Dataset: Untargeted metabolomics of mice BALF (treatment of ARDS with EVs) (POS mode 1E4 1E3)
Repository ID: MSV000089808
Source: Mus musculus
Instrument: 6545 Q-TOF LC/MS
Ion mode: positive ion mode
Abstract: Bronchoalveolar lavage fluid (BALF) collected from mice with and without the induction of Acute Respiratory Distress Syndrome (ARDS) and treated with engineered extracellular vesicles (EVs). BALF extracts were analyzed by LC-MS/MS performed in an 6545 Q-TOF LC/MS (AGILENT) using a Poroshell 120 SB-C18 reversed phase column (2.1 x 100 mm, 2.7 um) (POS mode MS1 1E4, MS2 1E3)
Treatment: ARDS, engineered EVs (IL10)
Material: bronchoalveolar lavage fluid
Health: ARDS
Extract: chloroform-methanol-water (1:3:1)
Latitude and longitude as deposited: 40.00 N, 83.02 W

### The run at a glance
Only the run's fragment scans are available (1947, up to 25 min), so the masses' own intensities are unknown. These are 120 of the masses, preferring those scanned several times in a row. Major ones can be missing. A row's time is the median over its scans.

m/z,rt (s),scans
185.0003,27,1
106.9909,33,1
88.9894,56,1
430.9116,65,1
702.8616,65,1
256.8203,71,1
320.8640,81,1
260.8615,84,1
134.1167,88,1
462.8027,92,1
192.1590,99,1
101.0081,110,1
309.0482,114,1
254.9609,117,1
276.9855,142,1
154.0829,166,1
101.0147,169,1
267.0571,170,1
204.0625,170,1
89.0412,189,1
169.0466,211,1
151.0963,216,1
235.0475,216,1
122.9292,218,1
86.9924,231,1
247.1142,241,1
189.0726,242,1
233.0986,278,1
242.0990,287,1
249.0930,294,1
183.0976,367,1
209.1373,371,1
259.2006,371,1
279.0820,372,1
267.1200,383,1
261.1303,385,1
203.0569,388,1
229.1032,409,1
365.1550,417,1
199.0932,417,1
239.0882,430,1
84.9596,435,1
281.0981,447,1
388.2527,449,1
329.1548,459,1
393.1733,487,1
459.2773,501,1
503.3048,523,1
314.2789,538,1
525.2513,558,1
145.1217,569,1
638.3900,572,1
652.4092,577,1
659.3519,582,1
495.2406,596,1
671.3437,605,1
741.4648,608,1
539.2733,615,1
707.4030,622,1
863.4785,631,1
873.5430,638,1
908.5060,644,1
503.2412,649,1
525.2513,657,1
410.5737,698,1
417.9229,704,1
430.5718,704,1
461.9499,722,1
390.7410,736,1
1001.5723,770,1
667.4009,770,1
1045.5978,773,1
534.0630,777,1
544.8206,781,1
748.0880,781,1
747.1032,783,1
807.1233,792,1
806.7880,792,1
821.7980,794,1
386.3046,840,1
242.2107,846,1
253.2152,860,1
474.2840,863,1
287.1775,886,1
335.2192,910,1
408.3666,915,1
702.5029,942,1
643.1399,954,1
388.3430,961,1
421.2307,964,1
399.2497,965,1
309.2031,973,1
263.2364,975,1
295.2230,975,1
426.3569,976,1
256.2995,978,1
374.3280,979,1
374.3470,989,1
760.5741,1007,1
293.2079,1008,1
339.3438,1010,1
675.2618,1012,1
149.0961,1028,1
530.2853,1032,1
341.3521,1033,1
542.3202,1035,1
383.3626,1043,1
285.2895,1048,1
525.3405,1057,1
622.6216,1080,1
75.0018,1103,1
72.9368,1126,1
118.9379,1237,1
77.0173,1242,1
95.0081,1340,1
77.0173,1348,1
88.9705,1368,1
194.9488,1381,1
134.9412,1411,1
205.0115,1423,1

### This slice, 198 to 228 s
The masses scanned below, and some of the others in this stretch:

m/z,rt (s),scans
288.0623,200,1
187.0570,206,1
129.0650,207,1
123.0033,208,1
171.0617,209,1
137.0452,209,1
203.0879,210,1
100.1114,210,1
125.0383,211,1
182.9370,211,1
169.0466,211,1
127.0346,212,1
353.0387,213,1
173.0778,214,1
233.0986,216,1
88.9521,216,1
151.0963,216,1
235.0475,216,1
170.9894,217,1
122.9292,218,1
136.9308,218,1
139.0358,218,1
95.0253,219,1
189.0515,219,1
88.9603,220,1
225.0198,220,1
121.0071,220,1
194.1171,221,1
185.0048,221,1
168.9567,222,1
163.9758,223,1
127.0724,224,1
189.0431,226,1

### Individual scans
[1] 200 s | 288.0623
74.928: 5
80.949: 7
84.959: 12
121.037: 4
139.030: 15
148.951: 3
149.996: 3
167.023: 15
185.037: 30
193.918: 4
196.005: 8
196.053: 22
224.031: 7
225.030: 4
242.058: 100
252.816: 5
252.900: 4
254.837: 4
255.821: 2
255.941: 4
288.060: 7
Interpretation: C10H14N3O5S+; most likely C10H13N3O5S as [M+H]+. No structure assigned. Class: Carboxylic acids and derivatives.
Ranked candidates for C10H13N3O5S [M+H]+: 34% NC(CCc1nc(C(=O)NCC(=O)O)cs1)C(=O)O; 66% not listed
Peak assignments: m/z 185.037 C7H9N2O2S+; m/z 196.005 C8H6NO3S+ (C2H8N2O2 lost); m/z 196.053 C8H10N3OS+ (C2H4O4 lost); m/z 242.058 C9H12N3O3S+ (CH2O2 lost)

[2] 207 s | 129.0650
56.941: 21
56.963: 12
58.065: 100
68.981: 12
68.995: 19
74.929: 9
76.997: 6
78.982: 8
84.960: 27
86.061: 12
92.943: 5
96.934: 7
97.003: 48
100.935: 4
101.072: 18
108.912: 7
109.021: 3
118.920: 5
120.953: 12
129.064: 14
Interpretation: C5H9N2O2+; most likely C5H8N2O2 as [M+H]+. No structure assigned. Much of the strong signal is not assigned to this ion.

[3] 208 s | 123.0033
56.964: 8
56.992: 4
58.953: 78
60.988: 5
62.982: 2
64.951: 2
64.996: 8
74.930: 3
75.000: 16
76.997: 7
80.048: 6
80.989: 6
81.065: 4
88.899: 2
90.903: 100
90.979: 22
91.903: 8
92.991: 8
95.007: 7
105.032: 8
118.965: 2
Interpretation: Likely inorganic or metal-containing ion. A better scan would help confirm this.

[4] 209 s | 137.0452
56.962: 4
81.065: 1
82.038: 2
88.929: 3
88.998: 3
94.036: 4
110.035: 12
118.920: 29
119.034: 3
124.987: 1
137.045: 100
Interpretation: Tentative composition C5H5N4O+. The call may need more than this one scan.

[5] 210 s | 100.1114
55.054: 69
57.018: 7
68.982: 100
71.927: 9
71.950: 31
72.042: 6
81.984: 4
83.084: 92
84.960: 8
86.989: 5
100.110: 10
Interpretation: Composition C6H14N+; not identified further.
Peak assignments: m/z 55.054 C4H7+ (C2H7N lost); m/z 83.084 C6H11+ (NH3 lost)

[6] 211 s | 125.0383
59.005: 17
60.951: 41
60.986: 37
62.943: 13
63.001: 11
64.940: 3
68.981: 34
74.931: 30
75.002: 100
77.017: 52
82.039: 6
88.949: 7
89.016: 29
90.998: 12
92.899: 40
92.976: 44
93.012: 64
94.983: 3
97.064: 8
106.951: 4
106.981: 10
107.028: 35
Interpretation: Probably not a sample metabolite as such: aluminium adduct ion, AlC2H10O4+.

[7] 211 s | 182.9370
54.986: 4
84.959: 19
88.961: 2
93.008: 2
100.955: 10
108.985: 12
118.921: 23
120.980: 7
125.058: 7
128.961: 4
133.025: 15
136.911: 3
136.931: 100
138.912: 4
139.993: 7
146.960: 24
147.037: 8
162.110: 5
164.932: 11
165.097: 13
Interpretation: Likely inorganic or metal-containing ion.

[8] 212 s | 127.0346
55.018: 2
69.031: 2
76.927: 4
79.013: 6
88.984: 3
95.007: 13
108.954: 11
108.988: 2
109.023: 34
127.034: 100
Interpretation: Probably not a sample metabolite as such: magnesium adduct ion, MgC3H7N2O2+. A better scan would help confirm this.

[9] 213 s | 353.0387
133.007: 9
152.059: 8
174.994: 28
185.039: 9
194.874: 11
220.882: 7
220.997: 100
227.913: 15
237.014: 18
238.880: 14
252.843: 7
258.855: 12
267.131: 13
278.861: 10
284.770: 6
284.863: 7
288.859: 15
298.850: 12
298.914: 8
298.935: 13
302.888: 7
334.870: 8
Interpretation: Likely inorganic or metal-containing ion.

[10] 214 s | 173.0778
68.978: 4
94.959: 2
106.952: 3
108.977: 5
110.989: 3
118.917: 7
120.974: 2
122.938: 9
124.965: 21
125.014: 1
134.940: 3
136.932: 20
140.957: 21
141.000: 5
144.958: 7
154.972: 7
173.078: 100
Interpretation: Likely inorganic or metal-containing ion. A better scan would help confirm this.

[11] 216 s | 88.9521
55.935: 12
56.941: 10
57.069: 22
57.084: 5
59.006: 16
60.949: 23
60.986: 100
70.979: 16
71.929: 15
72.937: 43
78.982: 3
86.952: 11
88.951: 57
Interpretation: Likely inorganic or metal-containing ion.

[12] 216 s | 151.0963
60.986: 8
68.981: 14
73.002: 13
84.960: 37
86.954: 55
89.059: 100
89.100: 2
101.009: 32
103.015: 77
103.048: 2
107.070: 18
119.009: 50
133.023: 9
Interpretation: C6H15O4+; most likely C6H14O4 as [M+H]+. No structure assigned. Much of the strong signal is not assigned to this ion.

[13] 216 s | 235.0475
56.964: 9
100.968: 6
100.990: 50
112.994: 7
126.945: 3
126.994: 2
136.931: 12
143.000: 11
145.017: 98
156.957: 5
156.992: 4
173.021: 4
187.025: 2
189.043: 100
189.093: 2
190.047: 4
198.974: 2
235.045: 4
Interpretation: Probably not a sample metabolite as such: calcium adduct ion, CaC7H15O6+.

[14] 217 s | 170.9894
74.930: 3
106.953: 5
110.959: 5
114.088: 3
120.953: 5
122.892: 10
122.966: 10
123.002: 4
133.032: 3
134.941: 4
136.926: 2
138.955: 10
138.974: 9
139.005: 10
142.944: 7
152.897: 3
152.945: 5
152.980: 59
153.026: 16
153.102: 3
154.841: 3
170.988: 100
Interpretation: Likely inorganic or metal-containing ion.

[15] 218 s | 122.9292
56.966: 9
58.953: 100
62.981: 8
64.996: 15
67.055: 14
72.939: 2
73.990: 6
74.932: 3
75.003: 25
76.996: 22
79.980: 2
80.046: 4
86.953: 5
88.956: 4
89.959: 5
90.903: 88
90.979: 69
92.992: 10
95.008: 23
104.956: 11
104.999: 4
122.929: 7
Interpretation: Likely inorganic or metal-containing ion.

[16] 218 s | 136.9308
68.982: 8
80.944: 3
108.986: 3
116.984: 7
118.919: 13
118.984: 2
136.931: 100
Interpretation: Likely inorganic or metal-containing ion.

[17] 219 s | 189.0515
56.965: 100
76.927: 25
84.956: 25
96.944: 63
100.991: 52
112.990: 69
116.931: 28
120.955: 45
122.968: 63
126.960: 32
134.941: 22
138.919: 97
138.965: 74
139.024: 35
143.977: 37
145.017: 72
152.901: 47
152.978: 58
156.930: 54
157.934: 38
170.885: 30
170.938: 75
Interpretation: Elutes with scan 12, and together they fit one molecule, C6H14O4, as [M+H]+ there and [M+K]+ here. The ion is then C6H14KO4+.

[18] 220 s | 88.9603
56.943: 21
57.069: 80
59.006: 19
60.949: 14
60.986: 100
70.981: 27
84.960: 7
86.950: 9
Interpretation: Likely inorganic or metal-containing ion.

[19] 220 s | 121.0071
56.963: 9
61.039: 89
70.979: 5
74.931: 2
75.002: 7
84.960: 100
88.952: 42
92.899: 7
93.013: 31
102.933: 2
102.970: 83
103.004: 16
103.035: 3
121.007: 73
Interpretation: Likely inorganic or metal-containing ion.

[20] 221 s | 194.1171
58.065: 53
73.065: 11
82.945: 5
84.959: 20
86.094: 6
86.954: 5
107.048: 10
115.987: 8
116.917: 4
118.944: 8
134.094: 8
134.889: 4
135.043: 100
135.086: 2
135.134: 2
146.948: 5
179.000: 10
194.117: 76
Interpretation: Composition C11H16NO2+; not identified further.
Ranked candidates for C11H16NO2 [M]+: 52% (4-carboxyphenyl)methyl-trimethylazanium, C[N+](C)(C)Cc1ccc(C(=O)O)cc1; 5% (3-carboxyphenyl)methyl-trimethylazanium, C[N+](C)(C)Cc1cccc(C(=O)O)c1; 43% not listed
Peak assignments: m/z 58.065 C3H8N+; m/z 73.065 C4H9O+; m/z 107.048 C7H7O+ (C4H9NO lost); m/z 135.043 C8H7O2+ (C3H9N lost); m/z 194.117 precursor

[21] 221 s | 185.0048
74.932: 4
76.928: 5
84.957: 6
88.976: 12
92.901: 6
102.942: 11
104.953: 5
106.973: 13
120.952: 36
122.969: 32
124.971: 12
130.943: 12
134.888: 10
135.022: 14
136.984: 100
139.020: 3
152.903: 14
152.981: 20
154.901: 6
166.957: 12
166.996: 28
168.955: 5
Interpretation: Likely inorganic or metal-containing ion.

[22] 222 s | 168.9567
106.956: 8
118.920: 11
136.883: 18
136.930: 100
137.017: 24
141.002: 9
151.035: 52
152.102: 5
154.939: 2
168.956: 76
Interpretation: Likely inorganic or metal-containing ion.

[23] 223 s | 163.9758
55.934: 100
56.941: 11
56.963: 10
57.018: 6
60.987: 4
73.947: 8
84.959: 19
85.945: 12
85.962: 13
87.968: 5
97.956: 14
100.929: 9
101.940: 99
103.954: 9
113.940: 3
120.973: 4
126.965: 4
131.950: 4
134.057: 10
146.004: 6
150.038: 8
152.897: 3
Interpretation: Likely inorganic or metal-containing ion.

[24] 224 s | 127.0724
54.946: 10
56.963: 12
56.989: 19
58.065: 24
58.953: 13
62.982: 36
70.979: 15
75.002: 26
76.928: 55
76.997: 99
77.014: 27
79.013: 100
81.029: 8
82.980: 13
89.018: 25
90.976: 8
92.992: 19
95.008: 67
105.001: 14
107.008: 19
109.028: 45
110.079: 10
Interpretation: Tentative composition C5H12NaO2+. This ion alone may not settle the call. Much of the strong signal is not assigned to this ion.

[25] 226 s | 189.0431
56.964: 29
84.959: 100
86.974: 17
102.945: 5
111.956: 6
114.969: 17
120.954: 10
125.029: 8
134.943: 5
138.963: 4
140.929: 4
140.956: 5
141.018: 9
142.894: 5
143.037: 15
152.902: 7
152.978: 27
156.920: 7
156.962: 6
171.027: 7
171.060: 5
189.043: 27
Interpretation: Probably not a sample metabolite as such: calcium adduct ion, CaC6H13O4+.

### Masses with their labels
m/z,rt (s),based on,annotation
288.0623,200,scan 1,probably C10H13N3O5S [M+H]+
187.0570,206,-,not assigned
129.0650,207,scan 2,probably C5H8N2O2 [M+H]+ (the spectrum may be mixed)
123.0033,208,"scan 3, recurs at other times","probably an inorganic or metal-containing ion (perhaps background, or a peak's tail)"
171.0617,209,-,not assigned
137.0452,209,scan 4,tentatively C5H5N4O+
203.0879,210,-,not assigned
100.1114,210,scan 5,C6H14N+
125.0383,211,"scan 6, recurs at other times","probably an aluminium adduct ion (perhaps background, or a peak's tail)"
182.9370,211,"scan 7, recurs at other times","probably an inorganic or metal-containing ion (perhaps background, or a peak's tail)"
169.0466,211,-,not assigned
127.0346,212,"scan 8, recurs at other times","probably a magnesium adduct ion (perhaps background, or a peak's tail)"
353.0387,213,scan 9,probably an inorganic or metal-containing ion
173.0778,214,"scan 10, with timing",probably [M+Na]+ of the molecule that gives 151.0963 (C6H14O4)
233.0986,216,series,"likely a PEG-type polymer or detergent, one of a series 44.026 Da apart in neutral mass"
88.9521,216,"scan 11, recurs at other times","probably an inorganic or metal-containing ion (perhaps background, or a peak's tail)"
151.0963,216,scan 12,probably C6H14O4 [M+H]+ (the spectrum may be mixed)
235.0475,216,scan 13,probably a calcium adduct ion
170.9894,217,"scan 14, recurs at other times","probably an inorganic or metal-containing ion (perhaps background, or a peak's tail)"
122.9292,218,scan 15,probably an inorganic or metal-containing ion
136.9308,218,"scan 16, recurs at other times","probably an inorganic or metal-containing ion (perhaps background, or a peak's tail)"
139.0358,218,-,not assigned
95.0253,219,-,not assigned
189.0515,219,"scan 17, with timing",probably [M+K]+ of the molecule that gives 151.0963 (C6H14O4)
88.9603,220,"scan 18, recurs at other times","probably an inorganic or metal-containing ion (perhaps background, or a peak's tail)"
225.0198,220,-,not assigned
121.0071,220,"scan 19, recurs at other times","probably an inorganic or metal-containing ion (perhaps background, or a peak's tail)"
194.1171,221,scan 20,C11H16NO2+
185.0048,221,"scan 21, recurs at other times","probably an inorganic or metal-containing ion (perhaps background, or a peak's tail)"
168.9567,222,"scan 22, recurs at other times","probably an inorganic or metal-containing ion (perhaps background, or a peak's tail)"
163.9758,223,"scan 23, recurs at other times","probably an inorganic or metal-containing ion (perhaps background, or a peak's tail)"
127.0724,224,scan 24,tentatively C5H12NaO2+ (the spectrum may be mixed)
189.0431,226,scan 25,probably a calcium adduct ion

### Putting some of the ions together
- At 216 s, 3 masses probably come from one molecule, C6H14O4: 151.0963 [M+H]+, 173.0778 [M+Na]+ and 189.0515 [M+K]+.